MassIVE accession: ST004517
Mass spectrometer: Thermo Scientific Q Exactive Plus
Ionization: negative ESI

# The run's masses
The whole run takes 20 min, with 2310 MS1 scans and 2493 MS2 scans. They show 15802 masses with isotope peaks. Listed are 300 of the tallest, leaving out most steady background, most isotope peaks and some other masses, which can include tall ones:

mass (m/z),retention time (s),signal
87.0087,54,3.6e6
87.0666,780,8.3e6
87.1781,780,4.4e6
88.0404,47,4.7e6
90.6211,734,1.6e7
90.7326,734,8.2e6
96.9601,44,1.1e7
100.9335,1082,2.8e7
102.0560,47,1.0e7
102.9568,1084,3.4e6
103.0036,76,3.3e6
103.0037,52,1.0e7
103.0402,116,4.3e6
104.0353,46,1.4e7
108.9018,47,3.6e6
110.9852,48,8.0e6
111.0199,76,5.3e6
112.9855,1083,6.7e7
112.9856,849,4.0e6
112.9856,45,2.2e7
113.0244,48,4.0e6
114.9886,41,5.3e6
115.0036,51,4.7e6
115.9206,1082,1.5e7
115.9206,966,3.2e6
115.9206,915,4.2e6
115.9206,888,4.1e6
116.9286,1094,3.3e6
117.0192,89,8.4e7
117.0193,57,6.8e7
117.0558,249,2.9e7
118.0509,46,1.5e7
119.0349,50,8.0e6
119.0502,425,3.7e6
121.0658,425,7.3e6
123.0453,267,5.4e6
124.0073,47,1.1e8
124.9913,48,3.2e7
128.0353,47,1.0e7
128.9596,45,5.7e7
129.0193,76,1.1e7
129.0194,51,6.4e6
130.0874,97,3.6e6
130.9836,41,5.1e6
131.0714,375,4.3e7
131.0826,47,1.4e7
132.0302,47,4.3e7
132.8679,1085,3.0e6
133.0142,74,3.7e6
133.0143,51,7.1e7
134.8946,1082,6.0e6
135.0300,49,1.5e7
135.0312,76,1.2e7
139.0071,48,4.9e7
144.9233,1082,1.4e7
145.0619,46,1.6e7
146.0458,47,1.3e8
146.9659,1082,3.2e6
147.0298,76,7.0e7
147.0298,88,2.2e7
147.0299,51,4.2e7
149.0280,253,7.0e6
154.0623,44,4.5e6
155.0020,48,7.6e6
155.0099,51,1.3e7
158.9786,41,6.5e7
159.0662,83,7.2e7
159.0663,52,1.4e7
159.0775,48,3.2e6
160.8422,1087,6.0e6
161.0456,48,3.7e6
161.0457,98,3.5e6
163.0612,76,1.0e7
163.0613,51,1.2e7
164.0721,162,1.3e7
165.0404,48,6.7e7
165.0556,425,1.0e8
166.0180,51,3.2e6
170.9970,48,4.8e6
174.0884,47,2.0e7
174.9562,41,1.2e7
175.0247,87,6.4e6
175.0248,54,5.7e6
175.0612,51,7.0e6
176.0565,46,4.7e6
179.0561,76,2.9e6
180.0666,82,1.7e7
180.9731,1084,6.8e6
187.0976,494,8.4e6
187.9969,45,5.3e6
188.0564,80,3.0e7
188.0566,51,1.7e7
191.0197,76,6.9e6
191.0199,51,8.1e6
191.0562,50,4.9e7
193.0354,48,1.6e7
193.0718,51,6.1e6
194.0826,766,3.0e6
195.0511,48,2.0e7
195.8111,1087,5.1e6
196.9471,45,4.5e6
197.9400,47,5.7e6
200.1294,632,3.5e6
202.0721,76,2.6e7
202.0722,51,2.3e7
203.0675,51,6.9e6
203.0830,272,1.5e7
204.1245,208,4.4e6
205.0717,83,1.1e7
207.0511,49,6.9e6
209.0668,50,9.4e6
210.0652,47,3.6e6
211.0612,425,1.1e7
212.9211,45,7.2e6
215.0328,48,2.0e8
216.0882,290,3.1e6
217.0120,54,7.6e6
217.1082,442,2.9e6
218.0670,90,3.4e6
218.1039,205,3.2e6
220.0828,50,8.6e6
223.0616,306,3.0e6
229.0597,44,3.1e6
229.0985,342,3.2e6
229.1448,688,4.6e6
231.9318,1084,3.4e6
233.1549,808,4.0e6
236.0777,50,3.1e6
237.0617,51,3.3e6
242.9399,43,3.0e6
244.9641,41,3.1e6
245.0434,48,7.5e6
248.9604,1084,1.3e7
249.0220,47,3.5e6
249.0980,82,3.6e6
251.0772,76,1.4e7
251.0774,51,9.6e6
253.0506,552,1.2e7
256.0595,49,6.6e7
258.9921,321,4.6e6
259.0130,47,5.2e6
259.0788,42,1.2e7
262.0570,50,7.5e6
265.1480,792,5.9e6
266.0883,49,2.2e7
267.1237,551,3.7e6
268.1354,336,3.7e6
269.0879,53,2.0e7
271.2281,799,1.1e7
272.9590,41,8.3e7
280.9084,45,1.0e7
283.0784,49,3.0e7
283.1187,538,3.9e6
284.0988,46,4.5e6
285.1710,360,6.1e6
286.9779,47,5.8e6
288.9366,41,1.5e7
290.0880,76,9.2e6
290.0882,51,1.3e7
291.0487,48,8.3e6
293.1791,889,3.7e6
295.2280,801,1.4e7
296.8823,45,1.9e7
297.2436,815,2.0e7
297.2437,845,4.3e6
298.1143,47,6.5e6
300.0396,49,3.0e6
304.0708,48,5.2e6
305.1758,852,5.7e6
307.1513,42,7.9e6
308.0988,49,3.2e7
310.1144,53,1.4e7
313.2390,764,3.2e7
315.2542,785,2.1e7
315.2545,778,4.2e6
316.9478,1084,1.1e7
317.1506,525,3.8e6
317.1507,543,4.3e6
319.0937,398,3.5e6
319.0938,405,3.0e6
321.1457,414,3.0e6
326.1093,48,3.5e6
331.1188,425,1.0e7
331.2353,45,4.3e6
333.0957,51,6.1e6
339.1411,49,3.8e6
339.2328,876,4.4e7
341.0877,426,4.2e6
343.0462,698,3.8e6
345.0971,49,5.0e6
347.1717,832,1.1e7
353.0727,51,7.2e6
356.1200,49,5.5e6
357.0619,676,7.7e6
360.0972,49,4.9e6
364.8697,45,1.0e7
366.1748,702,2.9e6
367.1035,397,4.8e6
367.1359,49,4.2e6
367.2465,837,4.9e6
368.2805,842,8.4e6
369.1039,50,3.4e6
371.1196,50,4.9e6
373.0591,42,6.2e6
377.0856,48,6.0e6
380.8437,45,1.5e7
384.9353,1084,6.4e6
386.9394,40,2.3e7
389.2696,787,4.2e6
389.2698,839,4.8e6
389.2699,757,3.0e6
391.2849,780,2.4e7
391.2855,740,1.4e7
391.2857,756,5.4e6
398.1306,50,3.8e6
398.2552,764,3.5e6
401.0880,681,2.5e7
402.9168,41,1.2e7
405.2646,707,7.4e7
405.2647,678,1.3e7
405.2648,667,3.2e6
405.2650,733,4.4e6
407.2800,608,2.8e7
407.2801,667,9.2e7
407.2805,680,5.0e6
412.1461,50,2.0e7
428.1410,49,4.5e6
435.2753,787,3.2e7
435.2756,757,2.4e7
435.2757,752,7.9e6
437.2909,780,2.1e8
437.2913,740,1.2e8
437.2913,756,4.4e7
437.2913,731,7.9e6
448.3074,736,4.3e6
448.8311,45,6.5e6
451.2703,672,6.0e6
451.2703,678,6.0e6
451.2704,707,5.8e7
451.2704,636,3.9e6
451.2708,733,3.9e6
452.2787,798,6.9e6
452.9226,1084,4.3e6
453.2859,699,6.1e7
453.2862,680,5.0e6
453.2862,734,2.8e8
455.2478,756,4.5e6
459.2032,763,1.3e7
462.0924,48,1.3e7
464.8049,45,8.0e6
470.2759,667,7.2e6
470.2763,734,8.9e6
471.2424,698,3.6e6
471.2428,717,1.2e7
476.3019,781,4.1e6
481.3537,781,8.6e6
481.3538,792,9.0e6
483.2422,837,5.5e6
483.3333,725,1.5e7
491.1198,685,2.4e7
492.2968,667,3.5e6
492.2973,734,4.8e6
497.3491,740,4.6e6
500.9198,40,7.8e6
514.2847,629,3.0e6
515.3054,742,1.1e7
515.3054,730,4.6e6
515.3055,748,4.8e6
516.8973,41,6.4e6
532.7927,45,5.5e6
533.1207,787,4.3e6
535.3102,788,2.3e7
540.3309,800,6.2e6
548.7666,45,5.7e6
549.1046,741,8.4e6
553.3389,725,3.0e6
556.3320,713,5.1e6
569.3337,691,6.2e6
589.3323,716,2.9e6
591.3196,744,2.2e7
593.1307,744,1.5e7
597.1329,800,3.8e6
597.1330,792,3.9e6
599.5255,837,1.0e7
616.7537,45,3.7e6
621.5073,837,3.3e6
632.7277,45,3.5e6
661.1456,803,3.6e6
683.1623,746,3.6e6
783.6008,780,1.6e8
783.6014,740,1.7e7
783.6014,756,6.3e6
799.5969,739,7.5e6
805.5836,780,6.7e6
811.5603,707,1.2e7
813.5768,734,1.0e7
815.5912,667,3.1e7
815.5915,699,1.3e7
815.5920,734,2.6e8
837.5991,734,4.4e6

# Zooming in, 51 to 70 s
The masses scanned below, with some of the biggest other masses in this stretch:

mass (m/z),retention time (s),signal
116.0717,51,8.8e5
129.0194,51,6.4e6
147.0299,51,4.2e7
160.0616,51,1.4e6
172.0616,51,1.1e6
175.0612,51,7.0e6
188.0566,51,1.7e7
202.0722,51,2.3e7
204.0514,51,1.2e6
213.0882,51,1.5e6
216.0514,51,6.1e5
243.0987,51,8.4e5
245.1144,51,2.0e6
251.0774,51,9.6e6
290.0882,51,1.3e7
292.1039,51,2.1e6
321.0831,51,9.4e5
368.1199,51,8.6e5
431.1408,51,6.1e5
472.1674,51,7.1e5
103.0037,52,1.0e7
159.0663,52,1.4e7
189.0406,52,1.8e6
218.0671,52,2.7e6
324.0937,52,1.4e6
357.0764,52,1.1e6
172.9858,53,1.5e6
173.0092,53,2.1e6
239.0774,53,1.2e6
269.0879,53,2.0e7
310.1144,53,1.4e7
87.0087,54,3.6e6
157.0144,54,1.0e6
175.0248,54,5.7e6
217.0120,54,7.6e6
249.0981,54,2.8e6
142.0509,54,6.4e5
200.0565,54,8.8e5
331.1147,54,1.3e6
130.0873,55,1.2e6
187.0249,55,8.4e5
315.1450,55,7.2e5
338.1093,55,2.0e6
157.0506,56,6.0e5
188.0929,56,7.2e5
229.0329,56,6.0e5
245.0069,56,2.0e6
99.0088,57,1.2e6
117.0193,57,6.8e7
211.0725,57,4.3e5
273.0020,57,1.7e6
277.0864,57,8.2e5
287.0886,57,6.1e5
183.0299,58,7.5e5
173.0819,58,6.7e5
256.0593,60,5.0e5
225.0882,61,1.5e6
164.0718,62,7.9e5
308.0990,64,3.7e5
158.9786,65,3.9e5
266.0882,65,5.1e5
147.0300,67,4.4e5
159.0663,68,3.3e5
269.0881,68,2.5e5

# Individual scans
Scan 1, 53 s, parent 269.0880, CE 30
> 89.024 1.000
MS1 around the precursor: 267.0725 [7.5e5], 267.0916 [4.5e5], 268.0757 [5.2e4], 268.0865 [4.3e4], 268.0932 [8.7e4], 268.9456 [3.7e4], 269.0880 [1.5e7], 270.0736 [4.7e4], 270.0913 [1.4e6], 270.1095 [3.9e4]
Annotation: Composition C9H17O9-; not identified further.
Annotated peaks: 89.024 C3H5O3-

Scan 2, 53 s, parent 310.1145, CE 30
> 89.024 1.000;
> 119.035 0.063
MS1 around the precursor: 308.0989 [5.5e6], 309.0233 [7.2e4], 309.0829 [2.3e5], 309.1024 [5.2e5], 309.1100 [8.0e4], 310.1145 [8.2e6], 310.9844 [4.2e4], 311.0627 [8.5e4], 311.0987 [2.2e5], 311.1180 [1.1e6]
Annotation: Tentative composition C11H20NO9-.
Annotated peaks: 119.035 C4H7O4-; 89.024 C3H5O3-

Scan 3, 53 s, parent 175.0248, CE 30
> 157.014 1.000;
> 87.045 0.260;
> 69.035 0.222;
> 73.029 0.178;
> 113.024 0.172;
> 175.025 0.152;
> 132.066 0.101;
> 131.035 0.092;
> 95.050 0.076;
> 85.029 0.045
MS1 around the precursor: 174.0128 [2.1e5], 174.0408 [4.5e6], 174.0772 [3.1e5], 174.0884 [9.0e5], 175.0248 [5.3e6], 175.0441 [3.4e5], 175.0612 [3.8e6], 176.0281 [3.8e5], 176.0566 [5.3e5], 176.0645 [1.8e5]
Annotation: Level 2: Tricarballylic acid | C6H8O6 | [M-H]- | O=C(O)CC(CC(=O)O)C(=O)O. Class: Organic acids and derivatives / Carboxylic acids and derivatives.
Annotated peaks: 175.025 precursor; 157.014 C6H5O5- loss of H2O; 131.035 C5H7O4- loss of CO2; 113.024 C5H5O3- loss of CH2O3; 87.045 C4H7O2- loss of C2O4; 85.029 C4H5O2- loss of C2H2O4; 69.035 C4H5O-

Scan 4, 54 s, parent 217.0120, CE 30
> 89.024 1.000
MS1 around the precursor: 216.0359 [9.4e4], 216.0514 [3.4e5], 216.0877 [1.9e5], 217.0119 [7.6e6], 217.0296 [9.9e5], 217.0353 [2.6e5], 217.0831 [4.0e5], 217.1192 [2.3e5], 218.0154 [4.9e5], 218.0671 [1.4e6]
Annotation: Tentative composition C4H10O8P-. Another ion of the same compound would help confirm this.
Annotated peaks: 89.024 C3H5O3-

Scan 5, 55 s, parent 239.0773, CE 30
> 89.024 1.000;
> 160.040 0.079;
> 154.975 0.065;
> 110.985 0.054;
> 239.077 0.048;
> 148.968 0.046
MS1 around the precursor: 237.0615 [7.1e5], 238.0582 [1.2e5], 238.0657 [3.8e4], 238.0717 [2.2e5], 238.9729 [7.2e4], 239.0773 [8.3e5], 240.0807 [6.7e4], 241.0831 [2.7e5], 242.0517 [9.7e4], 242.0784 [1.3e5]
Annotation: Composition C8H15O8-; not identified further.
Annotated peaks: 239.077 precursor; 89.024 C3H5O3-

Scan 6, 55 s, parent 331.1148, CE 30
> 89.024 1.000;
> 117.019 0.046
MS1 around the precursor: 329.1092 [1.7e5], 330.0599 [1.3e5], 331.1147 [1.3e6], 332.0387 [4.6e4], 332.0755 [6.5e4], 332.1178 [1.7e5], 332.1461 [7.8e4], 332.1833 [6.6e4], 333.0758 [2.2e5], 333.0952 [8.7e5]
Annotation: Tentative composition C13H19N2O8-.
Annotated peaks: 117.019 C4H5O4-; 89.024 C3H5O3-

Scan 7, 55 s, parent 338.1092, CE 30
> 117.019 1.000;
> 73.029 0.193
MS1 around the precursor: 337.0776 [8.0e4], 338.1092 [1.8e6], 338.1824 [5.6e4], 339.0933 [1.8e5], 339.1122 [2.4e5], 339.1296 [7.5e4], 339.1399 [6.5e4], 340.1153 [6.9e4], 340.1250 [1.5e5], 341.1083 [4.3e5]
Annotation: Tentative composition C12H20NO10-.
Annotated peaks: 117.019 C4H5O4-; 73.029 C3H5O2-

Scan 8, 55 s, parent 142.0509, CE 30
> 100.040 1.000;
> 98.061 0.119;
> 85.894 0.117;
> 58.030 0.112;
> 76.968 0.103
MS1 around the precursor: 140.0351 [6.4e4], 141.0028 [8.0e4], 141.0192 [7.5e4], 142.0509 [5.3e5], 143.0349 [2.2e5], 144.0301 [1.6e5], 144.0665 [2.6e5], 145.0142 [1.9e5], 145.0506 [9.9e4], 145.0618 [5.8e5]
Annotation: Ion C6H8NO3-, likely [M-H]- of C6H9NO3; structure open. Class: Carboxylic acids and derivatives.
Ranked candidates for C6H9NO3 [M-H]-: 1-acetylazetidine-2-carboxylic acid, CC(=O)N1CCC1C(=O)O: 0.11; 1-acetamidocyclopropane-1-carboxylic acid, CC(=O)NC1(C(=O)O)CC1: 0.06; 2-acetamidobut-2-enoic acid, CC=C(NC(C)=O)C(=O)O: 0.04; something else: 0.79
Annotated peaks: 100.040 C4H6NO2- loss of C2H2O; 98.061 C5H8NO- loss of CO2; 58.030 C2H4NO- loss of C4H4O2

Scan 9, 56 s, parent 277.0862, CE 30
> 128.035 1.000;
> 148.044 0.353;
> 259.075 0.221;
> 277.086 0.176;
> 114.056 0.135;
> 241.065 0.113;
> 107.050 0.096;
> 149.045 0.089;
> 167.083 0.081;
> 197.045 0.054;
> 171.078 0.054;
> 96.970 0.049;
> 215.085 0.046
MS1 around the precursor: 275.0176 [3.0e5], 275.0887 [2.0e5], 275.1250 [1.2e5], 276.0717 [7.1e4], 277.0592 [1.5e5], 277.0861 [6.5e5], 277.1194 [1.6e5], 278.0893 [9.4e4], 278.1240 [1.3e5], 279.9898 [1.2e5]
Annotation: Formula C10H18N2O5S, ion [M-H]-. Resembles gamma-Glutamylmethionine (CSCCC(N=C(O)CCC(N)C(=O)O)C(=O)O) but not peak for peak; possibly an isomer. (Organic acids and derivatives / Carboxylic acids and derivatives).
Annotated peaks: 277.086 precursor; 259.075 C10H15N2O4S- loss of H2O; 241.065 C10H13N2O3S- loss of 2 H2O; 215.085 C9H15N2O2S- loss of CH2O3; 167.083 C8H11N2O2-; 148.044 C5H10NO2S-; 128.035 C5H6NO3-

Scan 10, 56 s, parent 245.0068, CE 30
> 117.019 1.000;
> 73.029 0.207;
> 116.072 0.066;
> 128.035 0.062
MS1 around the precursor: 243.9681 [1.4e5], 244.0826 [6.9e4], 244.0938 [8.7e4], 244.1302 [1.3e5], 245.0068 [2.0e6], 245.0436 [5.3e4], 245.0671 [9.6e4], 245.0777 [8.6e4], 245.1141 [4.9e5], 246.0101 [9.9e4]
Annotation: Formula candidates: C5H10O9P-, score 0.83. Top candidate: [M-H]- of C5H11O9P. Assuming C5H10O9P-: fragment formulas: 117.019 C4H5O4-, 73.029 C3H5O2-.

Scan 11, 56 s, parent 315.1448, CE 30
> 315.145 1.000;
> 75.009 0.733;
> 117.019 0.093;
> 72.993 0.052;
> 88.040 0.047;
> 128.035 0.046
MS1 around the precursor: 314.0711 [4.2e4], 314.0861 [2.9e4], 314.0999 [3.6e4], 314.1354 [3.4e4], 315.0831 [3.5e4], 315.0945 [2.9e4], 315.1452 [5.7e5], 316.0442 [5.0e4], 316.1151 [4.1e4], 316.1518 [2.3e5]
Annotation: Unassigned.

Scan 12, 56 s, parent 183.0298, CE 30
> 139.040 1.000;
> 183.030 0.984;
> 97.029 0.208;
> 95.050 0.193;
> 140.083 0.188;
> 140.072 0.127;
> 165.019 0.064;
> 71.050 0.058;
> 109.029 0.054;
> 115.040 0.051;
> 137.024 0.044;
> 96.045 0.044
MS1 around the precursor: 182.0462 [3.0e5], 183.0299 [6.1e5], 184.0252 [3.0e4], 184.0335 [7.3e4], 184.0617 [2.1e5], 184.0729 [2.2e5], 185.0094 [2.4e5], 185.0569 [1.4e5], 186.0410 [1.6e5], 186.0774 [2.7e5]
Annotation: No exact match. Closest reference: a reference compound, O=C(O)CCc1ccc(O)cc1O ([M-H]- 181.0506), shifted by +1.9793 (+O -CH2). (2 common, 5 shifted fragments) Ion C8H7O5-, neutral C8H8O5. The link is tentative.
Annotated peaks: 183.030 precursor; 165.019 C8H5O4- loss of H2O; 139.040 C7H7O3- loss of CO2; 137.024 C7H5O3- loss of CH2O2; 109.029 C6H5O2- loss of C2H2O3; 97.029 C5H5O2- loss of C3H2O3; 95.050 C6H7O- loss of C2O4

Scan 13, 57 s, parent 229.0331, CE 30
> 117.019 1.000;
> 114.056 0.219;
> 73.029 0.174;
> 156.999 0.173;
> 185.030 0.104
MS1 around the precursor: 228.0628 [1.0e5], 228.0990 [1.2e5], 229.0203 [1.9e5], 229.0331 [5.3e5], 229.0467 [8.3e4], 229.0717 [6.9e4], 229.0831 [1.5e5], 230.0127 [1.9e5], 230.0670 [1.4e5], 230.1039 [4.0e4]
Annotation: Composition C7H10NaO7-; not identified further. Another ion of the same compound would help confirm this.
Annotated peaks: 117.019 C4H5O4-; 73.029 C3H5O2-

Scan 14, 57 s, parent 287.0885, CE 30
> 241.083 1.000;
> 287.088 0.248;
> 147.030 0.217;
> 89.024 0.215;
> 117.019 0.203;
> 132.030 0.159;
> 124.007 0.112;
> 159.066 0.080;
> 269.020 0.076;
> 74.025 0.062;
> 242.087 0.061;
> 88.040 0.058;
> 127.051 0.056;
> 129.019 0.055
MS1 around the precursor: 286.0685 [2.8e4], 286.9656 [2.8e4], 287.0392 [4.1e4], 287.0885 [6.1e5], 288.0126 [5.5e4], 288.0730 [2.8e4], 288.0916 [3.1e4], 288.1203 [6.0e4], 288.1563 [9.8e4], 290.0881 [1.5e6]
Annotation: Composition C11H15N2O7-; not identified further.
Annotated peaks: 287.088 precursor; 241.083 C10H13N2O5- loss of CH2O2; 159.066 C7H11O4-; 147.030 C5H7O5-; 132.030 C4H6NO4-; 129.019 C5H5O4-; 127.051 C5H7N2O2-; 117.019 C4H5O4-; 89.024 C3H5O3-; 88.040 C3H6NO2-; 74.025 C2H4NO2-

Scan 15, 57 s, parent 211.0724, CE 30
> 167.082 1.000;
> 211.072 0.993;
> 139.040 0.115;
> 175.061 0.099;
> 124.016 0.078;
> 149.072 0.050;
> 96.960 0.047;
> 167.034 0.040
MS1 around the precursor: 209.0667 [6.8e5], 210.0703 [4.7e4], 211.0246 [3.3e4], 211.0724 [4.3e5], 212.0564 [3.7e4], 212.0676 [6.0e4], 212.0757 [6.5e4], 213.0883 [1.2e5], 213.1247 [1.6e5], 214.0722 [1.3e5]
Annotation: Ion C9H11N2O4-, likely [M-H]- of C9H12N2O4; structure open.
Annotated peaks: 211.072 precursor; 167.082 C8H11N2O2- loss of CO2; 167.034 C8H7O4- loss of CH4N2; 149.072 C8H9N2O- loss of CH2O3; 139.040 C7H7O3- loss of C2H4N2O

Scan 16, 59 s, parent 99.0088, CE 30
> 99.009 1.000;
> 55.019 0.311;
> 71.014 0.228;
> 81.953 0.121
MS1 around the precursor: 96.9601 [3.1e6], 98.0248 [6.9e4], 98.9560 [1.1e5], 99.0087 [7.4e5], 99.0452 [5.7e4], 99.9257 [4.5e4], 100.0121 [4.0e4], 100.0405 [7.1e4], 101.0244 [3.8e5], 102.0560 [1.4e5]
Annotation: Ion C4H3O3-, likely [M-H]- of C4H4O3; structure open.
Ranked candidates for C4H4O3 [M-H]-: Succinic anhydride, O=C1CCC(=O)O1: 0.30; Vinylglyoxylate, C=CC(=O)C(=O)O: 0.13; 4-oxobut-3-enoic acid, O=C=CCC(=O)O: 0.04; something else: 0.53
Annotated peaks: 99.009 precursor; 71.014 C3H3O2- loss of CO; 55.019 C3H3O- loss of CO2

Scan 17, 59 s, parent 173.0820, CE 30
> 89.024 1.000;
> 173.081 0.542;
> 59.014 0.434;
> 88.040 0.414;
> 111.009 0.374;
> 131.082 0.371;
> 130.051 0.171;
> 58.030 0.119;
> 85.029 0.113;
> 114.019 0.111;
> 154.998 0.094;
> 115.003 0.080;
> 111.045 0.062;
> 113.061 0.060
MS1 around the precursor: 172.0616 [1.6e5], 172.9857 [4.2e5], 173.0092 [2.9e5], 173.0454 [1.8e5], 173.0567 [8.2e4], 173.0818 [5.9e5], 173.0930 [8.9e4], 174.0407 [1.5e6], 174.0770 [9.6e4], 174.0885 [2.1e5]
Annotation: Tentative composition C8H13O4-. The spectrum may be mixed.
Annotated peaks: 173.081 precursor; 115.003 C4H3O4- loss of C4H10; 113.061 C6H9O2- loss of C2H4O2; 111.045 C6H7O2- loss of C2H6O2; 111.009 C5H3O3-; 89.024 C3H5O3- loss of C5H8O; 85.029 C4H5O2- loss of C4H8O2; 59.014 C2H3O2-

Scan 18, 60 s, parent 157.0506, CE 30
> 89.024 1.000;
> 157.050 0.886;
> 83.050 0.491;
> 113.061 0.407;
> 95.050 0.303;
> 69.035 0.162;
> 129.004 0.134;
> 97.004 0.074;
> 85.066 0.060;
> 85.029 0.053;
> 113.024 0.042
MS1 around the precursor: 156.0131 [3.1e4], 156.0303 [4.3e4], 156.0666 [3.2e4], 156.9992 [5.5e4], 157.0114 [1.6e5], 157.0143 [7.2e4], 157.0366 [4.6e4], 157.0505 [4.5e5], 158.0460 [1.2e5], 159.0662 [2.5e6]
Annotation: Ion C7H9O4-, likely [M-H]- of C7H10O4; structure open.
Annotated peaks: 157.050 precursor; 113.061 C6H9O2- loss of CO2; 113.024 C5H5O3- loss of C2H4O; 95.050 C6H7O- loss of CH2O3; 89.024 C3H5O3- loss of C4H4O; 85.066 C5H9O- loss of C2O3; 85.029 C4H5O2- loss of C3H4O2; 83.050 C5H7O- loss of C2H2O3; 69.035 C4H5O- loss of C3H4O3

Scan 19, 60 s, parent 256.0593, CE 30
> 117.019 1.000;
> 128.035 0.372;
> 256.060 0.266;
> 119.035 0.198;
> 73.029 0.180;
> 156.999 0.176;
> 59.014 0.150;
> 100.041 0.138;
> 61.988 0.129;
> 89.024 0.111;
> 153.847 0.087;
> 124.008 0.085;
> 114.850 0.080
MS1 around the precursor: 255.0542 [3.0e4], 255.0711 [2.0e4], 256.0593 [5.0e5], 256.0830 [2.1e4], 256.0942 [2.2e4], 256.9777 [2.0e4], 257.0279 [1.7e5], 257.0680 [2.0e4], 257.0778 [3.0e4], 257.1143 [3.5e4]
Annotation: Composition C8H15ClNO6-; not identified further. Class: Organooxygen compounds. This scan alone may not settle the call.
Annotated peaks: 256.060 precursor; 128.035 C5H6NO3-; 119.035 C4H7O4-; 117.019 C4H5O4-; 100.041 C4H6NO2-; 89.024 C3H5O3-; 73.029 C3H5O2-; 59.014 C2H3O2-

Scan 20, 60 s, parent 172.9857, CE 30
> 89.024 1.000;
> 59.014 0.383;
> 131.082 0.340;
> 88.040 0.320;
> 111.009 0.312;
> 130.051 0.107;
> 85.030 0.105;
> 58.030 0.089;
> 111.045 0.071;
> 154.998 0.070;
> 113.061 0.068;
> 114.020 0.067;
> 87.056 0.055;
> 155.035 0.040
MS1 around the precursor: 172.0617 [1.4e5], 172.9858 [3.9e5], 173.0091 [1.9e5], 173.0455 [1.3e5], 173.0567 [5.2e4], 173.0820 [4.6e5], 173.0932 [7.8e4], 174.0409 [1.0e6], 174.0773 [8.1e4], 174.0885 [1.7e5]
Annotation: Unknown. The spectrum may be mixed.

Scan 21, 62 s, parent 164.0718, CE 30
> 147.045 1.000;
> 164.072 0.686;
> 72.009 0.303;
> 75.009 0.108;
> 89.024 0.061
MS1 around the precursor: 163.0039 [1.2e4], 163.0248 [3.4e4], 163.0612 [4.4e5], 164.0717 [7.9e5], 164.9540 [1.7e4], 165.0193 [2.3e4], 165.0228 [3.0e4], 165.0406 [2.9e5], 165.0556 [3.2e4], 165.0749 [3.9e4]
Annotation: [M-H]- of Phenylalanine (C9H11NO2); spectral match. NC(Cc1ccccc1)C(=O)O. (Organic acids and derivatives / Carboxylic acids and derivatives).
Annotated peaks: 164.072 precursor; 147.045 C9H7O2- loss of NH3; 72.009 C2H2NO2- loss of C7H8

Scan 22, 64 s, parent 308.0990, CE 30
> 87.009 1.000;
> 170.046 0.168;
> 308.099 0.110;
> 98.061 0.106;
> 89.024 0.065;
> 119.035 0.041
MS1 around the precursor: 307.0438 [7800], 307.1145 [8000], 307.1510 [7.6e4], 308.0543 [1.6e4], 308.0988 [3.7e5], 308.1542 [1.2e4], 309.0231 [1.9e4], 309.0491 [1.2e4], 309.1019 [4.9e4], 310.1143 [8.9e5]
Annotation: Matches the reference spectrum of N-acetylneuraminate. Formula C11H19NO9, ion [M-H]-, structure N(C(C)=O)C1C(O)CC(O)(C(=O)O)OC1C(O)C(O)CO. Could also be Aceneuramic acid (CC(=O)NC(C(O)CC(=O)C(=O)O)C(O)C(O)C(O)CO). Class: Organic oxygen compounds > Organooxygen compounds.
Annotated peaks: 308.099 precursor; 170.046 C7H8NO4-; 119.035 C4H7O4-; 98.061 C5H8NO-; 89.024 C3H5O3-; 87.009 C3H3O3-

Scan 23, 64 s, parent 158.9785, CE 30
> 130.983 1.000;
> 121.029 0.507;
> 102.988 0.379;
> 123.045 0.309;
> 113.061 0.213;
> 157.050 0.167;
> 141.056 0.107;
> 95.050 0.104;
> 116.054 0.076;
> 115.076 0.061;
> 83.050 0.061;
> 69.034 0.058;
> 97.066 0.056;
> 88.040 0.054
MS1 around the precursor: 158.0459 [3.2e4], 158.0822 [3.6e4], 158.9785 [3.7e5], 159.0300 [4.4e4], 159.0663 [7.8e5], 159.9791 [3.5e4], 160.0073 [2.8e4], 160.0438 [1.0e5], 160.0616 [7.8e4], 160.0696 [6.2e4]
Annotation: Probably not a sample metabolite as such: magnesium adduct ion, MgC3H3O6-. This scan alone may not settle the call. The spectrum may be mixed.

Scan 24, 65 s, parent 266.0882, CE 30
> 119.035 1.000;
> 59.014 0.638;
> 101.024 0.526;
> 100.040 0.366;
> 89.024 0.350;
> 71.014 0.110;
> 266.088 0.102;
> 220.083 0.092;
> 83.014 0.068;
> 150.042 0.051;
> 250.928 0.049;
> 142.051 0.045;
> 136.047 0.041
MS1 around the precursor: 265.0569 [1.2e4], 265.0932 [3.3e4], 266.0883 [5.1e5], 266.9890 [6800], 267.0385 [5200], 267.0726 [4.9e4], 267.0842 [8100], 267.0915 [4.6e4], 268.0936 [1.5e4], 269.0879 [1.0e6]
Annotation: N-acetylglucosamine, C8H15NO6, [M+HCOO]-, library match (level 2). SMILES CC(O)=NC1C(O)OC(CO)C(O)C1O The isomer N-Acetyl-D-Mannosamine (CC(O)=NC(C=O)C(O)C(O)C(O)CO) fits about as well. Compound class: Organic oxygen compounds > Organooxygen compounds.
Annotated peaks: 266.088 precursor; 220.083 C8H14NO6- loss of CH2O2; 142.051 C6H8NO3-; 119.035 C4H7O4-; 101.024 C4H5O3-; 100.040 C4H6NO2-; 89.024 C3H5O3-; 83.014 C4H3O2-; 71.014 C3H3O2-; 59.014 C2H3O2-

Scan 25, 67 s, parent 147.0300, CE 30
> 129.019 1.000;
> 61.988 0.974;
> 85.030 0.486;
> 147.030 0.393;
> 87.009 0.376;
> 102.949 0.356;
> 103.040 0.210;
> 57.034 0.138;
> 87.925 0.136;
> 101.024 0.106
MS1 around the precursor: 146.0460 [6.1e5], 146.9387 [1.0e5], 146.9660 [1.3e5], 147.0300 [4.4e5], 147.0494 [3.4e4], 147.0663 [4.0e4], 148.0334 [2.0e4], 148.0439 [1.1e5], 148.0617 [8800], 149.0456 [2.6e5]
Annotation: Composition C5H7O5-; not identified further.
Annotated peaks: 147.030 precursor; 129.019 C5H5O4- loss of H2O; 103.040 C4H7O3- loss of CO2; 101.024 C4H5O3- loss of CH2O2; 87.009 C3H3O3- loss of C2H4O2; 85.030 C4H5O2- loss of CH2O3; 57.034 C3H5O- loss of C2H2O4

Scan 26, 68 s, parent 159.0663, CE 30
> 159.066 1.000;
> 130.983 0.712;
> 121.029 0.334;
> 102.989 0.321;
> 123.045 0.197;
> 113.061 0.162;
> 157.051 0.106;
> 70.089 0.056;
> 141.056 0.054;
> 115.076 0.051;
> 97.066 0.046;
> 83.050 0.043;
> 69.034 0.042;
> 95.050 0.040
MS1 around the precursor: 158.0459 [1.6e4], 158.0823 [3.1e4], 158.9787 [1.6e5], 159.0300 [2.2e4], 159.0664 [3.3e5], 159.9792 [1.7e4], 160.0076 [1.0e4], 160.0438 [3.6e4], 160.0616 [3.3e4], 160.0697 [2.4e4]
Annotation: Composition C7H11O4-; not identified further.

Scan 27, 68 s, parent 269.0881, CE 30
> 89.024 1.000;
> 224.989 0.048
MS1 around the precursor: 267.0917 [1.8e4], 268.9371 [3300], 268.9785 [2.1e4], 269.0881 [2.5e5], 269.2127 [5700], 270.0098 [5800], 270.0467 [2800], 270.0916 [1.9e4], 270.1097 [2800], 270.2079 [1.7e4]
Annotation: Tentative composition C9H17O9-.
Annotated peaks: 89.024 C3H5O3-

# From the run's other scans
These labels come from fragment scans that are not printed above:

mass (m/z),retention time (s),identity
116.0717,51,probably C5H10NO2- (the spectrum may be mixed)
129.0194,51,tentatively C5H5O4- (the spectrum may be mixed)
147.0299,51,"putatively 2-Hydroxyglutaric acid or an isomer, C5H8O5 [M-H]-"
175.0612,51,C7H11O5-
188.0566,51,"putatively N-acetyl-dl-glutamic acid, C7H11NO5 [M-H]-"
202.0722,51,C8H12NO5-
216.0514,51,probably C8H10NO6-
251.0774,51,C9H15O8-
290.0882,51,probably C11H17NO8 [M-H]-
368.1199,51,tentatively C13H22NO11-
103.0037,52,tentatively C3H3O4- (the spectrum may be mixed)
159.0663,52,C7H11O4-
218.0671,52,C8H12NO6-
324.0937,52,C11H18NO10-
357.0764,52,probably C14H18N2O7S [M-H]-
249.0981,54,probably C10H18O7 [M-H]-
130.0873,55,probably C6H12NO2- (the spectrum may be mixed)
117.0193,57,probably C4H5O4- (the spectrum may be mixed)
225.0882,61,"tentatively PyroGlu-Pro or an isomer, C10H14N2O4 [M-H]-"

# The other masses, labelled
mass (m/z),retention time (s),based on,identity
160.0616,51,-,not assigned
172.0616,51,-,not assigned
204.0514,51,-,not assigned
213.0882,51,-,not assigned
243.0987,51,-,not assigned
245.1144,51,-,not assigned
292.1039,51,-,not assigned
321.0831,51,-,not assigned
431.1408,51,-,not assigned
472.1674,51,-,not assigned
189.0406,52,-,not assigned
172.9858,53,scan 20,not assigned
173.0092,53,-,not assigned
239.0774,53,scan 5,C8H15O8-
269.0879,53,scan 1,C9H17O9-
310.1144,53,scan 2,tentatively C11H20NO9-
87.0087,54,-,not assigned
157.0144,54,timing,probably [M-H-H2O]- of the molecule that gives 175.0248 (putatively Tricarballylic acid)
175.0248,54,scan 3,"putatively Tricarballylic acid, C6H8O6 [M-H]-"
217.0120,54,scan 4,tentatively C4H10O8P-
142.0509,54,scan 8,probably C6H9NO3 [M-H]-
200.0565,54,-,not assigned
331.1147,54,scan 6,tentatively C13H19N2O8-
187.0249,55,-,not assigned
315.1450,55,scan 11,not assigned
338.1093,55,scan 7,tentatively C12H20NO10-
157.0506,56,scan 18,probably C7H10O4 [M-H]-
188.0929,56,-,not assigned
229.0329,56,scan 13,probably C7H10NaO7-
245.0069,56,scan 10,not assigned
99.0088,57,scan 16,probably C4H4O3 [M-H]-
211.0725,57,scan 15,probably C9H12N2O4 [M-H]-
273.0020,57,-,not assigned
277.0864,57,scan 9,"tentatively gamma-Glutamylmethionine or an isomer, C10H18N2O5S [M-H]-"
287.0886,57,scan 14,C11H15N2O7-
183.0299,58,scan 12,probably C8H8O5 [M-H]-
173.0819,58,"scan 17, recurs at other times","tentatively C8H13O4- (the spectrum may be mixed) (perhaps background, or a peak's tail)"
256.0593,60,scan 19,probably C8H15ClNO6-
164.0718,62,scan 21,"putatively Phenylalanine, C9H11NO2 [M-H]-"
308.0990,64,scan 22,"putatively N-acetylneuraminate or an isomer, C11H19NO9 [M-H]-"
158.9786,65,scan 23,probably a magnesium adduct ion
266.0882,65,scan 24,"putatively N-acetylglucosamine or an isomer, C8H15NO6 [M+HCOO]-"
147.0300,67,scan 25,C5H7O5-
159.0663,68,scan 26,probably C7H11O4-
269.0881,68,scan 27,tentatively C9H17O9-

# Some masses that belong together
- At 54 s, 2 masses probably come from one molecule, putatively Tricarballylic acid (C6H8O6): 175.0248 [M-H]- and 157.0144 [M-H-H2O]-.